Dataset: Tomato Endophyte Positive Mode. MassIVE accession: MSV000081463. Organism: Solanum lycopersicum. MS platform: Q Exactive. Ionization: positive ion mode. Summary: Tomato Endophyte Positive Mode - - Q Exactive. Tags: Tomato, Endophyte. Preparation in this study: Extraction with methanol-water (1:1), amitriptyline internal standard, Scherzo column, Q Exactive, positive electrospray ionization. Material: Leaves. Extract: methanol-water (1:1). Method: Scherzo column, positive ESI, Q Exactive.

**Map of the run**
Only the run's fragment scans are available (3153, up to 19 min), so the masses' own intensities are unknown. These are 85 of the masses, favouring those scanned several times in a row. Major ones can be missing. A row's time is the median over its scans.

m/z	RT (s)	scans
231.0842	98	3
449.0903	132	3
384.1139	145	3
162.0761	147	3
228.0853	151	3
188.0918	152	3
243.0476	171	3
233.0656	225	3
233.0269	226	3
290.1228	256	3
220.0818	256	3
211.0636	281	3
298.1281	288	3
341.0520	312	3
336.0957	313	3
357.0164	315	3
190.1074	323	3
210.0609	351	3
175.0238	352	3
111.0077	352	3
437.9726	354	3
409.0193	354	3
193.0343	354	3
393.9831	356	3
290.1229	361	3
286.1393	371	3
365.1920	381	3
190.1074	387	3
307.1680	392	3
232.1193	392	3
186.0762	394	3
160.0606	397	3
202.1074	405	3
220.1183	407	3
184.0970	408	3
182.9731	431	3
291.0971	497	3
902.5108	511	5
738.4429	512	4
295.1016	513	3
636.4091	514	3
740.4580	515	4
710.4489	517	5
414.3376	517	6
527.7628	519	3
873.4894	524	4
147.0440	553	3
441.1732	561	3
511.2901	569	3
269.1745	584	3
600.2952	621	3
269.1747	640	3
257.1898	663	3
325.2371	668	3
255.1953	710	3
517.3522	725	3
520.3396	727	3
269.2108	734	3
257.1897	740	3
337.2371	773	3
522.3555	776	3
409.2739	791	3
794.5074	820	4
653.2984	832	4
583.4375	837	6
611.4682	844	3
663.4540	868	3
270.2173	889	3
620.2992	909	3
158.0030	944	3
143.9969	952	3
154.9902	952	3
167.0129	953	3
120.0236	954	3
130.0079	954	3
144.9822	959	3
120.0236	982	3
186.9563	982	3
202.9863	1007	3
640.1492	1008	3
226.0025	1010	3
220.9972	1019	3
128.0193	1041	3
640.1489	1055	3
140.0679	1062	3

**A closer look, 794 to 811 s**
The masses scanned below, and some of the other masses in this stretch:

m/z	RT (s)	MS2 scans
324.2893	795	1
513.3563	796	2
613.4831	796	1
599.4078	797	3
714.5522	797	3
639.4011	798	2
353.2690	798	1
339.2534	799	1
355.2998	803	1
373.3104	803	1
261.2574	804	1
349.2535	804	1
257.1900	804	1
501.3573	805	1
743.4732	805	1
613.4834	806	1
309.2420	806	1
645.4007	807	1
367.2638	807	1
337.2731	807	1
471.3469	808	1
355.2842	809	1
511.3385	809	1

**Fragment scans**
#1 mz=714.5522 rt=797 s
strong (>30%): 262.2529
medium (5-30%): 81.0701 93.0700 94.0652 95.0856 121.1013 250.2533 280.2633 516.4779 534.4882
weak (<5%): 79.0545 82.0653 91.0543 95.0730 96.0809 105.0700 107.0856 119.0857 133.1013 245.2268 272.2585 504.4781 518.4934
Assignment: A weak lead: HexCer 34:2;O3, C40H75NO9, [M+H]+. Confidence 0.62.
Assigned peaks:
  m/z 79.0545 C6H7+
  m/z 81.0701 C6H9+
  m/z 91.0543 C7H7+
  m/z 93.0700 C7H9+
  m/z 94.0652 C6H8N+
  m/z 95.0856 C7H11+
  m/z 121.1013 C9H13+
  m/z 245.2268 C18H29+
  m/z 250.2533 C17H32N+
  m/z 262.2529 C18H32N+
  m/z 272.2585 C16H34NO2+
  m/z 280.2633 C18H34NO+
  m/z 516.4779 C34H62NO2+
  m/z 518.4934 C34H64NO2+
  m/z 534.4882 C34H64NO3+

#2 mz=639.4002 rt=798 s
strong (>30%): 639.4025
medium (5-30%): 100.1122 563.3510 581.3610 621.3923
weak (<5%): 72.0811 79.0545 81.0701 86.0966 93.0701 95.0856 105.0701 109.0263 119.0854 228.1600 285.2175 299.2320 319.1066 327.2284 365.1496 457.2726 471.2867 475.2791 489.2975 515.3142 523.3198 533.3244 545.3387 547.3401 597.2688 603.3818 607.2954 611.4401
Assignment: Small ions: 105.0701 C8H9+, 100.1122 C6H14N+, 86.0966 C5H12N+, 81.0701 C6H9+, 79.0545 C6H7+, 72.0811 C4H10N+. No formula scored well. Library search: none.

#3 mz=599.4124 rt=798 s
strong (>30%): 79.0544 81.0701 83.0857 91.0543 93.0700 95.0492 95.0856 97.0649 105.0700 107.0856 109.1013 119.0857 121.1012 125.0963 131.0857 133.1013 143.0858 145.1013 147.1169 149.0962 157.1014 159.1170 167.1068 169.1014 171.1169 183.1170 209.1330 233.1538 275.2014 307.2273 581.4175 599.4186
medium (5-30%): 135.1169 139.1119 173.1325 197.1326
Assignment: Small ions: 173.1325 C13H17+, 171.1169 C13H15+, 169.1014 C13H13+, 159.1170 C12H15+, 157.1014 C12H13+, 149.0962 C10H13O+, 147.1169 C11H15+, 145.1013 C11H13+, 143.0858 C11H11+, 139.1119 C9H15O+, 135.1169 C10H15+, 133.1013 C10H13+, 131.0857 C10H11+, 125.0963 C8H13O+, 121.1012 C9H13+, 119.0857 C9H11+, 109.1013 C8H13+, 107.0856 C8H11+, 105.0700 C8H9+, 97.0649 C6H9O+, 95.0856 C7H11+, 95.0492 C6H7O+, 93.0700 C7H9+, 91.0543 C7H7+, 83.0857 C6H11+, 81.0701 C6H9+, 79.0544 C6H7+. Possible markers: 91.0543 (benzyl or tropylium). No formula scored well. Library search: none.

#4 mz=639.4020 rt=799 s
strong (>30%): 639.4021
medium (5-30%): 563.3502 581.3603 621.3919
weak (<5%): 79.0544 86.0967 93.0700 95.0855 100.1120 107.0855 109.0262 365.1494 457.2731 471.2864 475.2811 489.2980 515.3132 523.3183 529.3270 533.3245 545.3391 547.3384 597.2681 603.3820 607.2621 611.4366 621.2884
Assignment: Losses from the precursor: H2O to 621.3919, 2 H2O to 603.3820. Tentative formulas, best first: C37H55N2O7+ 0.62. If right, neutral C37H54N2O7, [M+H]+. If C37H55N2O7+: fragments: 621.3919 C37H53N2O6+, 603.3820 C37H51N2O5+, 581.3603 C34H49N2O6+, 563.3502 C34H47N2O5+, 547.3384 C30H47N2O7+, 545.3391 C34H45N2O4+, 529.3270 C30H45N2O6+, 515.3132 C29H43N2O6+, 489.2980 C27H41N2O6+, 475.2811 C26H39N2O6+, 471.2864 C27H39N2O5+, 365.1494 C21H21N2O4+, 107.0855 C8H11+, 100.1120 C6H14N+, 95.0855 C7H11+, 86.0967 C5H12N+. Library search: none.

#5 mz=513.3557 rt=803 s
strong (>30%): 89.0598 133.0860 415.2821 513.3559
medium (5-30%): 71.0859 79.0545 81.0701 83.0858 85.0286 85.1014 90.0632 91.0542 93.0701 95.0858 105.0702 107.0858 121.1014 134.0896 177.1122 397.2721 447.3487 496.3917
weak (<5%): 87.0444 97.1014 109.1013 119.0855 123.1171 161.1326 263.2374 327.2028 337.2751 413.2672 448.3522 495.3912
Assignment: Best ion formula, uncertain: C32H49O5+. A better scan would help confirm this. Confidence 0.84.
Assigned peaks:
  m/z 71.0859 C5H11+
  m/z 79.0545 C6H7+
  m/z 81.0701 C6H9+
  m/z 83.0858 C6H11+
  m/z 85.0286 C4H5O2+
  m/z 85.1014 C6H13+
  m/z 91.0542 C7H7+
  m/z 93.0701 C7H9+
  m/z 95.0858 C7H11+
  m/z 97.1014 C7H13+
  m/z 105.0702 C8H9+
  m/z 107.0858 C8H11+
  m/z 109.1013 C8H13+
  m/z 119.0855 C9H11+
  m/z 121.1014 C9H13+
  m/z 161.1326 C12H17+
  m/z 337.2751 C21H37O3+
  m/z 447.3487 C28H47O4+
  m/z 513.3559 precursor

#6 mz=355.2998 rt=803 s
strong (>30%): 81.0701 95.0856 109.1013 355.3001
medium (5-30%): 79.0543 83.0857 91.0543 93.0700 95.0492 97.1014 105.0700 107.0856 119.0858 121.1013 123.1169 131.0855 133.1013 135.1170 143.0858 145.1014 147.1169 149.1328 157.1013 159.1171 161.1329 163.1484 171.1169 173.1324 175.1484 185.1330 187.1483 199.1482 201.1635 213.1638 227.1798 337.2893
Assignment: The ion is C25H39O+. Confidence 0.99.
Assigned peaks:
  m/z 79.0543 C6H7+
  m/z 81.0701 C6H9+
  m/z 83.0857 C6H11+
  m/z 91.0543 C7H7+
  m/z 93.0700 C7H9+
  m/z 95.0492 C6H7O+
  m/z 95.0856 C7H11+
  m/z 97.1014 C7H13+
  m/z 105.0700 C8H9+
  m/z 107.0856 C8H11+
  m/z 109.1013 C8H13+
  m/z 119.0858 C9H11+
  m/z 121.1013 C9H13+
  m/z 123.1169 C9H15+
  m/z 131.0855 C10H11+
  m/z 133.1013 C10H13+
  m/z 135.1170 C10H15+
  m/z 143.0858 C11H11+
  m/z 145.1014 C11H13+
  m/z 147.1169 C11H15+
  m/z 149.1328 C11H17+
  m/z 157.1013 C12H13+
  m/z 159.1171 C12H15+
  m/z 161.1329 C12H17+
  m/z 163.1484 C12H19+
  m/z 171.1169 C13H15+
  m/z 173.1324 C13H17+
  m/z 175.1484 C13H19+
  m/z 185.1330 C14H17+
  m/z 187.1483 C14H19+
  m/z 199.1482 C15H19+
  m/z 201.1635 C15H21+
  m/z 213.1638 C16H21+
  m/z 227.1798 C17H23+
  m/z 337.2893 C25H37+
  m/z 355.3001 precursor

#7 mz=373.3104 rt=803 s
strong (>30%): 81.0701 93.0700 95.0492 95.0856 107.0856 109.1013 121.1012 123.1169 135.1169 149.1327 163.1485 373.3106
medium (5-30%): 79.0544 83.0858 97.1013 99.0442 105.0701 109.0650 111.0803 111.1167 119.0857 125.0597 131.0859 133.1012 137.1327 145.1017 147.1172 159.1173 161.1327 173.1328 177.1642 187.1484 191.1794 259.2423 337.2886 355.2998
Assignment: The ion is C25H41O2+. Confidence 0.99. Likely class: Prenol lipids.
Assigned peaks:
  m/z 79.0544 C6H7+
  m/z 81.0701 C6H9+
  m/z 83.0858 C6H11+
  m/z 93.0700 C7H9+
  m/z 95.0492 C6H7O+
  m/z 95.0856 C7H11+
  m/z 97.1013 C7H13+
  m/z 99.0442 C5H7O2+
  m/z 105.0701 C8H9+
  m/z 107.0856 C8H11+
  m/z 109.0650 C7H9O+
  m/z 109.1013 C8H13+
  m/z 111.0803 C7H11O+
  m/z 111.1167 C8H15+
  m/z 119.0857 C9H11+
  m/z 121.1012 C9H13+
  m/z 123.1169 C9H15+
  m/z 125.0597 C7H9O2+
  m/z 131.0859 C10H11+
  m/z 133.1012 C10H13+
  m/z 135.1169 C10H15+
  m/z 137.1327 C10H17+
  m/z 145.1017 C11H13+
  m/z 147.1172 C11H15+
  m/z 149.1327 C11H17+
  m/z 159.1173 C12H15+
  m/z 161.1327 C12H17+
  m/z 163.1485 C12H19+
  m/z 173.1328 C13H17+
  m/z 177.1642 C13H21+
  m/z 187.1484 C14H19+
  m/z 191.1794 C14H23+
  m/z 259.2423 C19H31+
  m/z 337.2886 C25H37+
  m/z 355.2998 C25H39O+
  m/z 373.3106 precursor

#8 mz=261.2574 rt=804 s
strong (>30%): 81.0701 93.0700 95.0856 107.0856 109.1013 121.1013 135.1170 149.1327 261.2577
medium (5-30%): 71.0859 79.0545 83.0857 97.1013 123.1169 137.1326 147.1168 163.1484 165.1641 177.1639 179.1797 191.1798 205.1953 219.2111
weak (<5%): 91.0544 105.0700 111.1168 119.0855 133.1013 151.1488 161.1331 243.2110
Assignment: The ion is C19H33+. Confidence 1.00.
Assigned peaks:
  m/z 71.0859 C5H11+
  m/z 79.0545 C6H7+
  m/z 81.0701 C6H9+
  m/z 83.0857 C6H11+
  m/z 91.0544 C7H7+
  m/z 93.0700 C7H9+
  m/z 95.0856 C7H11+
  m/z 97.1013 C7H13+
  m/z 105.0700 C8H9+
  m/z 107.0856 C8H11+
  m/z 109.1013 C8H13+
  m/z 111.1168 C8H15+
  m/z 119.0855 C9H11+
  m/z 121.1013 C9H13+
  m/z 123.1169 C9H15+
  m/z 133.1013 C10H13+
  m/z 135.1170 C10H15+
  m/z 137.1326 C10H17+
  m/z 147.1168 C11H15+
  m/z 149.1327 C11H17+
  m/z 151.1488 C11H19+
  m/z 161.1331 C12H17+
  m/z 163.1484 C12H19+
  m/z 165.1641 C12H21+
  m/z 177.1639 C13H21+
  m/z 179.1797 C13H23+
  m/z 191.1798 C14H23+
  m/z 205.1953 C15H25+
  m/z 219.2111 C16H27+
  m/z 261.2577 precursor

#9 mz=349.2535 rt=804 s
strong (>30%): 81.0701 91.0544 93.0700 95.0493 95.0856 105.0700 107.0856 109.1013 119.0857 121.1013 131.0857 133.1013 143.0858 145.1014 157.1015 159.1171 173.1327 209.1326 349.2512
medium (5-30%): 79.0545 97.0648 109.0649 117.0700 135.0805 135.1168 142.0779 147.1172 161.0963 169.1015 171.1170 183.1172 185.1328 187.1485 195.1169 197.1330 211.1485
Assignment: The ion is C25H33O+. Confidence 0.91.
Assigned peaks:
  m/z 79.0545 C6H7+
  m/z 81.0701 C6H9+
  m/z 91.0544 C7H7+
  m/z 93.0700 C7H9+
  m/z 95.0493 C6H7O+
  m/z 95.0856 C7H11+
  m/z 97.0648 C6H9O+
  m/z 105.0700 C8H9+
  m/z 107.0856 C8H11+
  m/z 109.0649 C7H9O+
  m/z 109.1013 C8H13+
  m/z 117.0700 C9H9+
  m/z 119.0857 C9H11+
  m/z 121.1013 C9H13+
  m/z 131.0857 C10H11+
  m/z 133.1013 C10H13+
  m/z 135.0805 C9H11O+
  m/z 135.1168 C10H15+
  m/z 142.0779 C11H10+•
  m/z 143.0858 C11H11+
  m/z 145.1014 C11H13+
  m/z 147.1172 C11H15+
  m/z 157.1015 C12H13+
  m/z 159.1171 C12H15+
  m/z 161.0963 C11H13O+
  m/z 169.1015 C13H13+
  m/z 171.1170 C13H15+
  m/z 173.1327 C13H17+
  m/z 183.1172 C14H15+
  m/z 185.1328 C14H17+
  m/z 187.1485 C14H19+
  m/z 195.1169 C15H15+
  m/z 197.1330 C15H17+
  m/z 209.1326 C16H17+
  m/z 211.1485 C16H19+
  m/z 349.2512 precursor
Chance of each structure:
  CC(C=O)=CC=CC=C(C)C=CC=C(C)C=CC1C(C)=CC(O)CC1(C)C as [M+H-H2O]+ (0.09)
  CC(C=O)=CC=CC=C(C)C=CC=C(C)C=CC1C(C)=CC=CC1(C)C as [M+H]+ (in silico) (0.04)
  CC(C)=CC=CC(C)=CC=CC(C)=CC=CC=C(C)C=CC=C(C)C=O as [M+H]+ (in silico) (0.03)
  not listed (0.84)

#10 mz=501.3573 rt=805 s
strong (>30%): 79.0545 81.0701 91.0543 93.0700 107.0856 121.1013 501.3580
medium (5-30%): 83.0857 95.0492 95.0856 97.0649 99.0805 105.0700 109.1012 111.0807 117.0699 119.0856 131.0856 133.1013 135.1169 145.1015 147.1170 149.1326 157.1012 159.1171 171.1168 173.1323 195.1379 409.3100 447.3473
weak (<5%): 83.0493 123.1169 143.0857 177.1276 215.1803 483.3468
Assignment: The ion is C31H49O5+. Confidence 0.91.
Assigned peaks:
  m/z 79.0545 C6H7+
  m/z 81.0701 C6H9+
  m/z 83.0493 C5H7O+
  m/z 83.0857 C6H11+
  m/z 91.0543 C7H7+
  m/z 93.0700 C7H9+
  m/z 95.0492 C6H7O+
  m/z 95.0856 C7H11+
  m/z 97.0649 C6H9O+
  m/z 99.0805 C6H11O+
  m/z 105.0700 C8H9+
  m/z 107.0856 C8H11+
  m/z 109.1012 C8H13+
  m/z 111.0807 C7H11O+
  m/z 117.0699 C9H9+
  m/z 119.0856 C9H11+
  m/z 121.1013 C9H13+
  m/z 123.1169 C9H15+
  m/z 131.0856 C10H11+
  m/z 133.1013 C10H13+
  m/z 135.1169 C10H15+
  m/z 143.0857 C11H11+
  m/z 145.1015 C11H13+
  m/z 147.1170 C11H15+
  m/z 149.1326 C11H17+
  m/z 157.1012 C12H13+
  m/z 159.1171 C12H15+
  m/z 171.1168 C13H15+
  m/z 173.1323 C13H17+
  m/z 177.1276 C12H17O+
  m/z 195.1379 C12H19O2+
  m/z 215.1803 C16H23+
  m/z 409.3100 C28H41O2+
  m/z 447.3473 C28H47O4+
  m/z 483.3468 C31H47O4+
  m/z 501.3580 precursor

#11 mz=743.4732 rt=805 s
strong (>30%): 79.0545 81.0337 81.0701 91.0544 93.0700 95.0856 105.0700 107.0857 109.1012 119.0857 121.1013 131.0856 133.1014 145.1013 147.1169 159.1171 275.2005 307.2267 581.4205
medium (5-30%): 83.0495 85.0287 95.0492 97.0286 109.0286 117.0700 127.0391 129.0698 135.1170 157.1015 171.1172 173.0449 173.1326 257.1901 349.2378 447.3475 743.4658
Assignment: Losses from the precursor: C6H10O5 to 581.4205. Tentative formulas, best first: C43H67O10+ 0.68. If right, neutral C43H66O10, [M+H]+. If C43H67O10+: fragment formulas: 581.4205 C37H57O5+, 447.3475 C28H47O4+, 349.2378 C21H33O4+, 307.2267 C19H31O3+, 275.2005 C18H27O2+, 257.1901 C18H25O+, 173.1326 C13H17+, 173.0449 C7H9O5+, 171.1172 C13H15+, 159.1171 C12H15+, 157.1015 C12H13+, 147.1169 C11H15+, 145.1013 C11H13+, 135.1170 C10H15+, 133.1014 C10H13+, 131.0856 C10H11+, 129.0698 C10H9+, 127.0391 C6H7O3+, 121.1013 C9H13+, 119.0857 C9H11+, 117.0700 C9H9+, 109.1012 C8H13+, 109.0286 C6H5O2+, 107.0857 C8H11+, 105.0700 C8H9+, 97.0286 C5H5O2+, 95.0856 C7H11+, 95.0492 C6H7O+, 93.0700 C7H9+, 91.0544 C7H7+, 85.0287 C4H5O2+, 83.0495 C5H7O+, 81.0701 C6H9+, 81.0337 C5H5O+, 79.0545 C6H7+. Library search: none.

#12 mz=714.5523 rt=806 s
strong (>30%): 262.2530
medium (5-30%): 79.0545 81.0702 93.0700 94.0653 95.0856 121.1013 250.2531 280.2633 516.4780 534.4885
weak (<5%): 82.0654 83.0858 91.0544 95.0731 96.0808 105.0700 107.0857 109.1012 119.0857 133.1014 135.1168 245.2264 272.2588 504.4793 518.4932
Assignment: A weak lead: HexCer 34:2;O3, C40H75NO9, [M+H]+. Confidence 0.62.
Assigned peaks:
  m/z 79.0545 C6H7+
  m/z 81.0702 C6H9+
  m/z 82.0654 C5H8N+
  m/z 91.0544 C7H7+
  m/z 93.0700 C7H9+
  m/z 94.0653 C6H8N+
  m/z 95.0856 C7H11+
  m/z 96.0808 C6H10N+
  m/z 107.0857 C8H11+
  m/z 119.0857 C9H11+
  m/z 121.1013 C9H13+
  m/z 245.2264 C18H29+
  m/z 250.2531 C17H32N+
  m/z 262.2530 C18H32N+
  m/z 272.2588 C16H34NO2+
  m/z 280.2633 C18H34NO+
  m/z 516.4780 C34H62NO2+
  m/z 534.4885 C34H64NO3+

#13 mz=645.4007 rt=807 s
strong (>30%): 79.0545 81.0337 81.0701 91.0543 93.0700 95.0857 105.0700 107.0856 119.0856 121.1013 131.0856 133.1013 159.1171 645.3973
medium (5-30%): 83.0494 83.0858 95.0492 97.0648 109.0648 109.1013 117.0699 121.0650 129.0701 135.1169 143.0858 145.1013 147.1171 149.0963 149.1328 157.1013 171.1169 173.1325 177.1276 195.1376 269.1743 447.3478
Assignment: Best ion formula, uncertain: C37H57O9+. This ion alone may not settle the call. Confidence 0.70.
Assigned peaks:
  m/z 79.0545 C6H7+
  m/z 81.0337 C5H5O+
  m/z 81.0701 C6H9+
  m/z 83.0494 C5H7O+
  m/z 83.0858 C6H11+
  m/z 91.0543 C7H7+
  m/z 93.0700 C7H9+
  m/z 95.0492 C6H7O+
  m/z 95.0857 C7H11+
  m/z 97.0648 C6H9O+
  m/z 105.0700 C8H9+
  m/z 107.0856 C8H11+
  m/z 109.0648 C7H9O+
  m/z 109.1013 C8H13+
  m/z 117.0699 C9H9+
  m/z 119.0856 C9H11+
  m/z 121.0650 C8H9O+
  m/z 121.1013 C9H13+
  m/z 129.0701 C10H9+
  m/z 131.0856 C10H11+
  m/z 133.1013 C10H13+
  m/z 135.1169 C10H15+
  m/z 143.0858 C11H11+
  m/z 145.1013 C11H13+
  m/z 147.1171 C11H15+
  m/z 149.0963 C10H13O+
  m/z 149.1328 C11H17+
  m/z 157.1013 C12H13+
  m/z 159.1171 C12H15+
  m/z 171.1169 C13H15+
  m/z 173.1325 C13H17+
  m/z 177.1276 C12H17O+
  m/z 195.1376 C12H19O2+
  m/z 269.1743 C15H25O4+
  m/z 447.3478 C28H47O4+
  m/z 645.3973 precursor

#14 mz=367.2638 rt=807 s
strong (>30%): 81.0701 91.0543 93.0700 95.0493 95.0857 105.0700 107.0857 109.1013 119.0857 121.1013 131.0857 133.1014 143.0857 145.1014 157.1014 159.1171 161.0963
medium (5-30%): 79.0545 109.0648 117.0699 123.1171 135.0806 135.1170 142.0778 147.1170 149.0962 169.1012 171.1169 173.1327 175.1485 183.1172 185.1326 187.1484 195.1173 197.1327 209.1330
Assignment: The ion is C25H35O2+. Confidence 0.99. Likely class: Prenol lipids.
Assigned peaks:
  m/z 79.0545 C6H7+
  m/z 81.0701 C6H9+
  m/z 91.0543 C7H7+
  m/z 93.0700 C7H9+
  m/z 95.0493 C6H7O+
  m/z 95.0857 C7H11+
  m/z 105.0700 C8H9+
  m/z 107.0857 C8H11+
  m/z 109.0648 C7H9O+
  m/z 109.1013 C8H13+
  m/z 117.0699 C9H9+
  m/z 119.0857 C9H11+
  m/z 121.1013 C9H13+
  m/z 123.1171 C9H15+
  m/z 131.0857 C10H11+
  m/z 133.1014 C10H13+
  m/z 135.0806 C9H11O+
  m/z 135.1170 C10H15+
  m/z 142.0778 C11H10+•
  m/z 143.0857 C11H11+
  m/z 145.1014 C11H13+
  m/z 147.1170 C11H15+
  m/z 149.0962 C10H13O+
  m/z 157.1014 C12H13+
  m/z 159.1171 C12H15+
  m/z 161.0963 C11H13O+
  m/z 169.1012 C13H13+
  m/z 171.1169 C13H15+
  m/z 173.1327 C13H17+
  m/z 175.1485 C13H19+
  m/z 183.1172 C14H15+
  m/z 185.1326 C14H17+
  m/z 187.1484 C14H19+
  m/z 195.1173 C15H15+
  m/z 197.1327 C15H17+
  m/z 209.1330 C16H17+
Chance of each structure:
  CC(C=O)=CC=CC=C(C)C=CC=C(C)C=CC1C(C)=CC(O)CC1(C)C as [M+H]+ (0.19)
  CC(C=O)=CC=CC=C(C)C=CC=C(C)C=CC1(O)C(C)(C)CCCC1(C)O as [M+H-H2O]+ (0.08)
  not listed (0.73)

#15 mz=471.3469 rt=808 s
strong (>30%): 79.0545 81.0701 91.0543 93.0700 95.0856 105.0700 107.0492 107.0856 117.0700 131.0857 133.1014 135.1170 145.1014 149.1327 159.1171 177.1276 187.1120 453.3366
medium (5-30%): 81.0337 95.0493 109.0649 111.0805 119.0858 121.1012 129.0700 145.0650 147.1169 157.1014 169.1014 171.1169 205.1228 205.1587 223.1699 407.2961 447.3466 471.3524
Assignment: The ion is C30H47O4+. Confidence 0.99.
Assigned peaks:
  m/z 79.0545 C6H7+
  m/z 81.0337 C5H5O+
  m/z 81.0701 C6H9+
  m/z 91.0543 C7H7+
  m/z 93.0700 C7H9+
  m/z 95.0493 C6H7O+
  m/z 95.0856 C7H11+
  m/z 105.0700 C8H9+
  m/z 107.0492 C7H7O+
  m/z 107.0856 C8H11+
  m/z 109.0649 C7H9O+
  m/z 111.0805 C7H11O+
  m/z 117.0700 C9H9+
  m/z 119.0858 C9H11+
  m/z 121.1012 C9H13+
  m/z 129.0700 C10H9+
  m/z 131.0857 C10H11+
  m/z 133.1014 C10H13+
  m/z 135.1170 C10H15+
  m/z 145.0650 C10H9O+
  m/z 145.1014 C11H13+
  m/z 147.1169 C11H15+
  m/z 149.1327 C11H17+
  m/z 157.1014 C12H13+
  m/z 159.1171 C12H15+
  m/z 169.1014 C13H13+
  m/z 171.1169 C13H15+
  m/z 177.1276 C12H17O+
  m/z 187.1120 C13H15O+
  m/z 205.1228 C13H17O2+
  m/z 205.1587 C14H21O+
  m/z 223.1699 C14H23O2+
  m/z 407.2961 C28H39O2+
  m/z 453.3366 C30H45O3+
  m/z 471.3524 precursor

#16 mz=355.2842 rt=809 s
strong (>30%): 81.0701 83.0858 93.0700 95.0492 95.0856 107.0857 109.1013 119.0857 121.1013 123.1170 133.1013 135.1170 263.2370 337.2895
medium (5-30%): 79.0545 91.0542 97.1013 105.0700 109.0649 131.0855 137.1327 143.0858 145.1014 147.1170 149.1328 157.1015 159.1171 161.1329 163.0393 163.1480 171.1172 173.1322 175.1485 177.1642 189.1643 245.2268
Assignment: The ion is C21H39O4+. Confidence 1.00.
Assigned peaks:
  m/z 79.0545 C6H7+
  m/z 81.0701 C6H9+
  m/z 83.0858 C6H11+
  m/z 91.0542 C7H7+
  m/z 93.0700 C7H9+
  m/z 95.0492 C6H7O+
  m/z 95.0856 C7H11+
  m/z 97.1013 C7H13+
  m/z 105.0700 C8H9+
  m/z 107.0857 C8H11+
  m/z 109.0649 C7H9O+
  m/z 109.1013 C8H13+
  m/z 119.0857 C9H11+
  m/z 121.1013 C9H13+
  m/z 123.1170 C9H15+
  m/z 131.0855 C10H11+
  m/z 133.1013 C10H13+
  m/z 135.1170 C10H15+
  m/z 137.1327 C10H17+
  m/z 143.0858 C11H11+
  m/z 145.1014 C11H13+
  m/z 147.1170 C11H15+
  m/z 149.1328 C11H17+
  m/z 157.1015 C12H13+
  m/z 159.1171 C12H15+
  m/z 161.1329 C12H17+
  m/z 163.1480 C12H19+
  m/z 171.1172 C13H15+
  m/z 173.1322 C13H17+
  m/z 175.1485 C13H19+
  m/z 177.1642 C13H21+
  m/z 189.1643 C14H21+
  m/z 245.2268 C18H29+
  m/z 263.2370 C18H31O+

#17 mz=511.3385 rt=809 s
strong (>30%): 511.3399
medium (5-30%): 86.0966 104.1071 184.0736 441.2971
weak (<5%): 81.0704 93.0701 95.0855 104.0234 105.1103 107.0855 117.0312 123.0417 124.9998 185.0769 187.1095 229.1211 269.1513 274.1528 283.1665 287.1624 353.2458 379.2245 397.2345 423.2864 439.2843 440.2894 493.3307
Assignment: Small ions: 104.1071 C5H14NO+, 95.0855 C7H11+, 93.0701 C7H9+, 86.0966 C5H12N+, 81.0704 C6H9+. Possible markers: 104.1071 (choline). No formula scored well. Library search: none.

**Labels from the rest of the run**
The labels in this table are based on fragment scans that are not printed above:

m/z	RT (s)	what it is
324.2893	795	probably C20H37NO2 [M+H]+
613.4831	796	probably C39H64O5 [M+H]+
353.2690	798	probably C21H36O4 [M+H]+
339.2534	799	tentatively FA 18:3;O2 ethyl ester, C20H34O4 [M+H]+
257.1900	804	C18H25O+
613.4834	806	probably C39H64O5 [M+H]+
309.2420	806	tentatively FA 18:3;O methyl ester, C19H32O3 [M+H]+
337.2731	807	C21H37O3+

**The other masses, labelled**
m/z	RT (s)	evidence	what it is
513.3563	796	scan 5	tentatively C32H49O5+
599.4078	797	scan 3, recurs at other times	unassigned (perhaps background, or a peak's tail)
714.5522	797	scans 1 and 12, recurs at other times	tentatively HexCer 34:2;O3, C40H75NO9 [M+H]+ (perhaps background, or a peak's tail)
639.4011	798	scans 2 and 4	unassigned
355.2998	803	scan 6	C25H39O+
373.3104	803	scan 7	C25H41O2+
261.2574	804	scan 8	C19H33+
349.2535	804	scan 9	C25H33O+
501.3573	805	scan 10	C31H49O5+
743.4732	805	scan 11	unassigned
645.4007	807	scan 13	tentatively C37H57O9+
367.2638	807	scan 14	C25H35O2+
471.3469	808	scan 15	C30H47O4+
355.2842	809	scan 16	C21H39O4+
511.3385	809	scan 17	unassigned